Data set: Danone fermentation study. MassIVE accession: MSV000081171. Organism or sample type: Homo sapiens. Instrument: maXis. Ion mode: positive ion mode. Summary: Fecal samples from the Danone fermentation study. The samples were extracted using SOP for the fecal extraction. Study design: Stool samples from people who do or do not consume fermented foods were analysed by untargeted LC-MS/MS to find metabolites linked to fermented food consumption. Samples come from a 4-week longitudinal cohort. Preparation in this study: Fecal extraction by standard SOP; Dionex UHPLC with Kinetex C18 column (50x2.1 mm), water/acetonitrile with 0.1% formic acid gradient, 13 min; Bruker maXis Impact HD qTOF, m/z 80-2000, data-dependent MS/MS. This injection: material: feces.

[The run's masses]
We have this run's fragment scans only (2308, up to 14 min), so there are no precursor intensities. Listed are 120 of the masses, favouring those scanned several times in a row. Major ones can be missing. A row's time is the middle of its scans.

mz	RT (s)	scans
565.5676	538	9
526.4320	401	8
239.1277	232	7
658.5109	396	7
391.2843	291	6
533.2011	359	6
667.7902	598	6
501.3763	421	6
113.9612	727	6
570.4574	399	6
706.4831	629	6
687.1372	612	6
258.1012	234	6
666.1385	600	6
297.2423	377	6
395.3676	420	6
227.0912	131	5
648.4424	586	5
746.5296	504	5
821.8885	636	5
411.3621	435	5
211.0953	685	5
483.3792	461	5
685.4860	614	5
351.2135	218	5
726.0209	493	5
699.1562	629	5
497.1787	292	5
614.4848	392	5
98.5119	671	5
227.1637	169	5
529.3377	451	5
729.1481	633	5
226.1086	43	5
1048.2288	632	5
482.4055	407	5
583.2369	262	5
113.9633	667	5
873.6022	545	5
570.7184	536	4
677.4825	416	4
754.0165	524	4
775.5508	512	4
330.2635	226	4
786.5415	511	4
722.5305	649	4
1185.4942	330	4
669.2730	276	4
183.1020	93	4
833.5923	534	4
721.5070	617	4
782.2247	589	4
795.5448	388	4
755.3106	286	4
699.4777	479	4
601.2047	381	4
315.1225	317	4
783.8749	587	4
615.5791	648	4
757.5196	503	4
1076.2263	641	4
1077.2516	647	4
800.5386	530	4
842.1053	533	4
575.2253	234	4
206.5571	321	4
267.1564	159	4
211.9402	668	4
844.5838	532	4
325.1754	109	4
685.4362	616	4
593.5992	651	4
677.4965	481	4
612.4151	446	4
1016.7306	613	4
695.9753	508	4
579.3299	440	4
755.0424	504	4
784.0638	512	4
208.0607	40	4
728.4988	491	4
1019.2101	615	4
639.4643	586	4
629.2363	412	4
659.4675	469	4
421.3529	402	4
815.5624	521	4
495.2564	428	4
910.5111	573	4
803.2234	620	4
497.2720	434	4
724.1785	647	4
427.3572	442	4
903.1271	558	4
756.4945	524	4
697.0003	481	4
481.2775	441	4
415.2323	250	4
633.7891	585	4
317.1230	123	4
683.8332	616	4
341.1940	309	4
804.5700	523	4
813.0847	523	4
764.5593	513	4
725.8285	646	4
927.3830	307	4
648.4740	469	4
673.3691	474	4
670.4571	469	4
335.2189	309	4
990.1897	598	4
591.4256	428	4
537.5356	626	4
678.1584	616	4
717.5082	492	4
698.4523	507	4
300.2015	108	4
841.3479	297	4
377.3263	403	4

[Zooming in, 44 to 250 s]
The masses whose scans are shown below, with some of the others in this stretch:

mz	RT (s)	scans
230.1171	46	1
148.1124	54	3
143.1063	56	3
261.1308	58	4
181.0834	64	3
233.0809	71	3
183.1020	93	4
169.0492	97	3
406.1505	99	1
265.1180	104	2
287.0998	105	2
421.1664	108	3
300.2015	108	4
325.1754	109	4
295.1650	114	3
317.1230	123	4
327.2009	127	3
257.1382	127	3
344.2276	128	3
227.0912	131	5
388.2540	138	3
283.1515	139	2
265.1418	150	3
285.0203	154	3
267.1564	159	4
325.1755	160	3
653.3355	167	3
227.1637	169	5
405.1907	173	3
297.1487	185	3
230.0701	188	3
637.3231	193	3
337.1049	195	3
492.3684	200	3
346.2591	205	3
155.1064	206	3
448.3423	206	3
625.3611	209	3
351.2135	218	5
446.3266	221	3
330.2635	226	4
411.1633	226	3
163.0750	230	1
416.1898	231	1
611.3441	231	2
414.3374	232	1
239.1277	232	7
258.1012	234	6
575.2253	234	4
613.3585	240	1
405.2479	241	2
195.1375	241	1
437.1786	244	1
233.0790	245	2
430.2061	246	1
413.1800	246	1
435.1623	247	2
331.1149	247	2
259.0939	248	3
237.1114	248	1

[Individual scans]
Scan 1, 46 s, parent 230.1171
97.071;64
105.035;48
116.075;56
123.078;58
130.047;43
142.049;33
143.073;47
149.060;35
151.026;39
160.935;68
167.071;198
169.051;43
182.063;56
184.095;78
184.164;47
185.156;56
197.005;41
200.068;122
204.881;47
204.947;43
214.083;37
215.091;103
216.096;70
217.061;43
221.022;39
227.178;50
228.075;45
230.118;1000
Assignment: Best ion formula, uncertain: C14H16NO2+.

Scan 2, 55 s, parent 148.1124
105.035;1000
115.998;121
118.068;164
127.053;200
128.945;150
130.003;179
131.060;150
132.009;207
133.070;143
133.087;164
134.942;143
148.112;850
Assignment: Best ion formula, uncertain: C10H14N+. This scan alone may not settle the call. Much of the strong signal is not assigned to this ion.

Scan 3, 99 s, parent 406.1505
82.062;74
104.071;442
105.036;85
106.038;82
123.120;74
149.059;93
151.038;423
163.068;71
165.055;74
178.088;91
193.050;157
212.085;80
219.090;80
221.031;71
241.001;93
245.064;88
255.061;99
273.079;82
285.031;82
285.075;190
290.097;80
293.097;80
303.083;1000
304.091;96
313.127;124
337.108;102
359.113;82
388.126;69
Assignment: Small ions: 104.071 C4H10NO2+.

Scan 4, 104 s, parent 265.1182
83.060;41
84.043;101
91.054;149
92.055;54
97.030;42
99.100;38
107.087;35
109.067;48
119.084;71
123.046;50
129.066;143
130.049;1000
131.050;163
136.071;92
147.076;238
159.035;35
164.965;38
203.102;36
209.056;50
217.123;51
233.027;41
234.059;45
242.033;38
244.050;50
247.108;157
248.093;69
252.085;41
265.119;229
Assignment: C13H16N2O4, seen as [M+H]+; assigned to Phenylacetylglutamine, NC(=O)CCC(NC(=O)Cc1ccccc1)C(=O)O. Likely class: Carboxylic acids and derivatives.
Possible structures for C13H16N2O4 [M+H]+ (probability): Phenylacetylglutamine, NC(=O)CCC(NC(=O)Cc1ccccc1)C(=O)O (0.91); something else (0.09)
Annotated peaks: 265.119 C13H17N2O4+ (precursor); 248.093 C13H14NO4+ loss of NH3; 247.108 C13H15N2O3+ loss of H2O; 209.056 C9H9N2O4+ loss of C4H8; 147.076 C5H11N2O3+ (*NC(CCC(N)=O)C(=O)O); 130.049 C5H8NO3+ (*C(CCC(N)=O)C(=O)O); 129.066 C5H9N2O2+; 91.054 C7H7+ benzyl/tropylium; 83.060 C4H7N2+

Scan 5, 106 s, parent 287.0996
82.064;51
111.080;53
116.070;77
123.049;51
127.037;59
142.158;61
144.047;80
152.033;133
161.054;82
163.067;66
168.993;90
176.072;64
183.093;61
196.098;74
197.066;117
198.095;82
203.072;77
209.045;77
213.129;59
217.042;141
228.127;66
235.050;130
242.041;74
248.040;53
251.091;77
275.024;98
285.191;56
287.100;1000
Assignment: Comes out with scan 4, and together they fit one molecule, C13H16N2O4, as [M+H]+ there and [M+Na]+ here. The ion is then C13H16N2NaO4+.

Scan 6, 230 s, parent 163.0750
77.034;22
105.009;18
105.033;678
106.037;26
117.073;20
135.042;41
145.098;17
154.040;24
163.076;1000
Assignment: The ion is C10H11O2+. This scan alone may not settle the call.
Possible structures for C10H10O2 [M+H]+ (probability): Benzoylacetone, CC(=O)CC(=O)c1ccccc1 (0.37); Allyl benzoate, C=CCOC(=O)c1ccccc1 (0.16); something else (0.47)
Annotated peaks: 163.076 C10H11O2+ (precursor); 105.033 C7H5O+ loss of C3H6O

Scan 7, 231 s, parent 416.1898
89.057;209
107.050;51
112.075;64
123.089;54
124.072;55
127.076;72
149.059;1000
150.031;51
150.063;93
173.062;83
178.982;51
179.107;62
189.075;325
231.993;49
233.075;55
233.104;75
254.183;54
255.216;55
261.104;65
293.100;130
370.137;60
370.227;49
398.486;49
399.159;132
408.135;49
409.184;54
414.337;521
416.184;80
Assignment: Best ion formula, uncertain: C20H26N5O5+. This scan alone may not settle the call.
Annotated peaks: 293.100 C13H15N3O5+•; 233.104 C11H13N4O2+; 189.075 C8H13O5+; 179.107 C11H15O2+; 150.031 C6H4N3O2+; 112.075 C6H10NO+

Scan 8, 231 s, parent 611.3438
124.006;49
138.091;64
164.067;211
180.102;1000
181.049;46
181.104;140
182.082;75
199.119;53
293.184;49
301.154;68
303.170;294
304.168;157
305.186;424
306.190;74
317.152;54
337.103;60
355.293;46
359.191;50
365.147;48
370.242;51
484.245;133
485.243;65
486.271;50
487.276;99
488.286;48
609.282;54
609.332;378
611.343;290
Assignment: Ion C33H47N4O7+, likely [M+H]+ of C33H46N4O7; structure open. Likely class: Tetrapyrroles and derivatives. This scan alone may not settle the call.
Annotated peaks: 611.343 C33H47N4O7+ (precursor); 485.243 C30H33N2O4+; 359.191 C15H27N4O6+; 337.103 C15H17N2O7+; 305.186 C17H25N2O3+; 304.168 C21H22NO+; 303.170 C17H23N2O3+; 301.154 C17H21N2O3+; 293.184 C16H25N2O3+; 199.119 C8H15N4O2+; 181.049 C9H9O4+; 180.102 C10H14NO2+; 138.091 C8H12NO+

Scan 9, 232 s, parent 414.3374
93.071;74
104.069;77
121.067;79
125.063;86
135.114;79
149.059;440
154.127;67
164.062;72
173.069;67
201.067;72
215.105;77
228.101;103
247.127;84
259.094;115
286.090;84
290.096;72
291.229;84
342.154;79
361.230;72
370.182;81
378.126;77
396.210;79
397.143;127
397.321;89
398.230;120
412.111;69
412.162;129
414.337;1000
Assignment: Best ion formula, uncertain: C27H44NO2+.

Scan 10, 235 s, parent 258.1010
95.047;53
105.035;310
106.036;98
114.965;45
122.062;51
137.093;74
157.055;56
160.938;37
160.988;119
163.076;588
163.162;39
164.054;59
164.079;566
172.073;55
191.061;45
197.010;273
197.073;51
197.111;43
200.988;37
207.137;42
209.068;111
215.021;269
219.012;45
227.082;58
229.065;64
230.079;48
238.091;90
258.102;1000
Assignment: Probably not a sample metabolite as such: calcium adduct ion, CaC10H20NO4+.

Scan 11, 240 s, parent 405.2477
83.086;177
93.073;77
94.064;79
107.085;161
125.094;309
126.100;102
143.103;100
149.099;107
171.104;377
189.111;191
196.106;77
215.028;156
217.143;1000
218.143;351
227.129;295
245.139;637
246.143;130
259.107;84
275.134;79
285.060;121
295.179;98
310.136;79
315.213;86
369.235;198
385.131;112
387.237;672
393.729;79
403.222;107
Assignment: Best ion formula, uncertain: C20H37O8+.
Annotated peaks: 387.237 C20H35O7+ loss of H2O; 245.139 C12H21O5+; 227.129 C12H19O4+; 217.143 C11H21O4+; 189.111 C9H17O4+; 107.085 C8H11+; 83.086 C6H11+

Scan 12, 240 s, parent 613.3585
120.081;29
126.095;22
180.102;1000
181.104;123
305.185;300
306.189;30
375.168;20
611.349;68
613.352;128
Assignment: Best ion formula, uncertain: C33H49N4O7+.
Annotated peaks: 305.185 C17H25N2O3+; 180.102 C10H14NO2+

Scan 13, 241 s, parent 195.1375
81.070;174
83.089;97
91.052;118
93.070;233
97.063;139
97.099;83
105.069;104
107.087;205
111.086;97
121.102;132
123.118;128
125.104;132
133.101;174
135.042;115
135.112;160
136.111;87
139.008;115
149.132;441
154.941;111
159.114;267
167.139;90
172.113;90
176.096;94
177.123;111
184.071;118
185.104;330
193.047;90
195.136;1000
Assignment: Losses from the precursor: CH2O2 to 149.132. Small ions: 149.132 C11H17+, 133.101 C10H13+, 121.102 C9H13+, 105.069 C8H9+, 93.070 C7H9+, 81.070 C6H9+.

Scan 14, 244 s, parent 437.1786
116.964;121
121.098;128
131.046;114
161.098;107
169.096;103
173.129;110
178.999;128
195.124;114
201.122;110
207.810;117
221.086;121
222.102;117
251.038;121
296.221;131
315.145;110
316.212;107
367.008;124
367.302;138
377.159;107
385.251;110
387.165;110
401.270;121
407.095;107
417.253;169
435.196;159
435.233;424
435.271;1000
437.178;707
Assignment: Best ion formula, uncertain: C20H30NaO9+. This scan alone may not settle the call. Much of the strong signal is not assigned to this ion.

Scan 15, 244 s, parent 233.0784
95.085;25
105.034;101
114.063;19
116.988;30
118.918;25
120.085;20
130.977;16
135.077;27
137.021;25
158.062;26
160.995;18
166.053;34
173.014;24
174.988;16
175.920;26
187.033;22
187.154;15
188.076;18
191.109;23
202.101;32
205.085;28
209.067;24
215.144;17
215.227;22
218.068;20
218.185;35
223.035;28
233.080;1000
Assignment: Best ion formula, uncertain: C11H14NaO4+.

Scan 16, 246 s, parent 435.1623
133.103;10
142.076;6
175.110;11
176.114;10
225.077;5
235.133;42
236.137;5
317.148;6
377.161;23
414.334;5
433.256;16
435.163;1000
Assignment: Best ion formula, uncertain: C20H28NaO9+. This scan alone may not settle the call.
Annotated peaks: 435.163 C20H28NaO9+ (precursor); 377.161 C20H25O7+; 235.133 C14H19O3+

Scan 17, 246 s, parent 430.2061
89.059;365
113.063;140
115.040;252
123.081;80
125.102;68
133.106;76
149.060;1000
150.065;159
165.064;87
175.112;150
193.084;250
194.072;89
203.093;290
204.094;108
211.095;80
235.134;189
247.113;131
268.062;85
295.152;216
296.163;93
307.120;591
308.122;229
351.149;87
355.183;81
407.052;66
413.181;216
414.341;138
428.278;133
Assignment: The ion is C20H32NO9+. Likely class: Benzene and substituted derivatives. This scan alone may not settle the call.
Annotated peaks: 413.181 C20H29O9+ loss of NH3; 235.134 C14H19O3+; 203.093 C12H13NO2+•; 175.112 C12H15O+; 149.060 C9H9O2+; 123.081 C8H11O+; 89.059 C4H9O2+

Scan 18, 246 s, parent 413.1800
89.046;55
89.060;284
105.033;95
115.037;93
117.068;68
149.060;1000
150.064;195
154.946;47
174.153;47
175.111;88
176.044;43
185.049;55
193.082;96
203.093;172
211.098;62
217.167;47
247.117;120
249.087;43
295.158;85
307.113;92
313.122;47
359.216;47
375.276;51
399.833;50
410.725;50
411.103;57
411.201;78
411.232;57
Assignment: Best ion formula, uncertain: C21H25N4O5+. This scan alone may not settle the call.
Annotated peaks: 249.087 C12H13N2O4+; 211.098 C12H11N4+; 203.093 C10H11N4O+; 193.082 C6H13N2O5+; 175.111 C12H15O+; 149.060 C9H9O2+; 105.033 C7H5O+

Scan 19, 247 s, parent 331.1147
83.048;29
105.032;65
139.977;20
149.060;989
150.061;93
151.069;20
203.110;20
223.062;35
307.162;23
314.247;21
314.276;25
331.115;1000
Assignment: Best ion formula, uncertain: C16H20NaO6+. This scan alone may not settle the call.
Annotated peaks: 331.115 C16H20NaO6+ (precursor); 149.060 C9H9O2+; 105.032 C7H5O+

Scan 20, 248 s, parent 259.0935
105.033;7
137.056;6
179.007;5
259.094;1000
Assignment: Best ion formula, uncertain: C13H16NaO4+.

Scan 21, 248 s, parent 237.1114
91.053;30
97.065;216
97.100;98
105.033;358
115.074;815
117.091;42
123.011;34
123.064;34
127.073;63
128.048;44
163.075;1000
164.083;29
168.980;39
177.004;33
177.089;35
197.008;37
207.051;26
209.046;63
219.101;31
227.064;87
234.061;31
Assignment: Ion C13H17O4+, likely [M+H]+ of C13H16O4; structure open. Likely class: Benzene and substituted derivatives. This scan alone may not settle the call.
Annotated peaks: 163.075 C10H11O2+ loss of C3H6O2; 117.091 C6H13O2+; 105.033 C7H5O+; 97.065 C6H9O+

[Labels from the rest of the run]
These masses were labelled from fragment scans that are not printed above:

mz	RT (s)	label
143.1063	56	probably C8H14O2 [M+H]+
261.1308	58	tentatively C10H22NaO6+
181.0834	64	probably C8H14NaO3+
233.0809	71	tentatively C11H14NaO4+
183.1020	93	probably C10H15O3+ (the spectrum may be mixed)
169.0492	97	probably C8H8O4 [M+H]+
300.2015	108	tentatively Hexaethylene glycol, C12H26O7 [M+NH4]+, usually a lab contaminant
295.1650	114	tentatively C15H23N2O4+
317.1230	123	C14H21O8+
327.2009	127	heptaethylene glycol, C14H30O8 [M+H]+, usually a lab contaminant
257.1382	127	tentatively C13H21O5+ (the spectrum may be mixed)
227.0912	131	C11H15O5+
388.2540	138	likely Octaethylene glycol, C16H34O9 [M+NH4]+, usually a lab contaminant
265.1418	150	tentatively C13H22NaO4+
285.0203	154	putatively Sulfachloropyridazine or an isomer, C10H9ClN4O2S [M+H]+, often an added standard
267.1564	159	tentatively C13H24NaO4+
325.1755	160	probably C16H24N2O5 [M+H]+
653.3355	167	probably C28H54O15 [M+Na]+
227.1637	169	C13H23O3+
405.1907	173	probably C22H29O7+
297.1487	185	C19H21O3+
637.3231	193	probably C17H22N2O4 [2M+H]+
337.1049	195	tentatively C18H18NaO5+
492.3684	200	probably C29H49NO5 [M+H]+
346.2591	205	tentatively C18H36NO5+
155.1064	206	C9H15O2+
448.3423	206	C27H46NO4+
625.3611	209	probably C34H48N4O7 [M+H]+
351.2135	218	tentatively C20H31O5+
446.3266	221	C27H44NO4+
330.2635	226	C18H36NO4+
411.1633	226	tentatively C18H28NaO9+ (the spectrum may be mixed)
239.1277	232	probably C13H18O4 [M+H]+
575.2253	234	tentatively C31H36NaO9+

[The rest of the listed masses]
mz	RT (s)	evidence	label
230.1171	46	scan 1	tentatively C14H16NO2+
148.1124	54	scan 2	tentatively C10H14N+ (the spectrum may be mixed)
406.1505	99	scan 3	unknown
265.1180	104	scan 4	Phenylacetylglutamine, C13H16N2O4 [M+H]+
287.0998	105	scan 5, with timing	probably [M+Na]+ of the molecule that gives 265.1180 (Phenylacetylglutamine)
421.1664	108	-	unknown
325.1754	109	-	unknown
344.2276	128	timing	probably [M+NH4]+ of the molecule that gives 327.2009 (heptaethylene glycol), usually a lab contaminant
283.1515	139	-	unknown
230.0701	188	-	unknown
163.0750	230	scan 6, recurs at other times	probably C10H11O2+ (perhaps background, or a peak's tail)
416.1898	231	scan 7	tentatively C20H26N5O5+
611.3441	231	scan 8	probably C33H46N4O7 [M+H]+
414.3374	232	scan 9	tentatively C27H44NO2+
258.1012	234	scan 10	probably a calcium adduct ion
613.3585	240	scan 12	tentatively C33H49N4O7+
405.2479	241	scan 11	tentatively C20H37O8+
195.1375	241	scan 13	unknown
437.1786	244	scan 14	tentatively C20H30NaO9+ (the spectrum may be mixed)
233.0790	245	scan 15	tentatively C11H14NaO4+
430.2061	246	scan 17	probably C20H32NO9+
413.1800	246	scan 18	tentatively C21H25N4O5+
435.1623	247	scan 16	tentatively C20H28NaO9+
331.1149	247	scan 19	tentatively C16H20NaO6+
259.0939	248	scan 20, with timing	probably [M+Na]+ of the molecule that gives 237.1114 (C13H16O4)
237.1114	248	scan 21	probably C13H16O4 [M+H]+

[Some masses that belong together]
- At 104 s, 2 masses probably come from one molecule, Phenylacetylglutamine (C13H16N2O4): 265.1180 [M+H]+ and 287.0998 [M+Na]+.
- At 127 s, 2 masses probably come from one molecule, heptaethylene glycol (C14H30O8), usually a lab contaminant: 327.2009 [M+H]+ and 344.2276 [M+NH4]+.
- At 248 s, 2 masses probably come from one molecule, C13H16O4: 237.1114 [M+H]+ and 259.0939 [M+Na]+.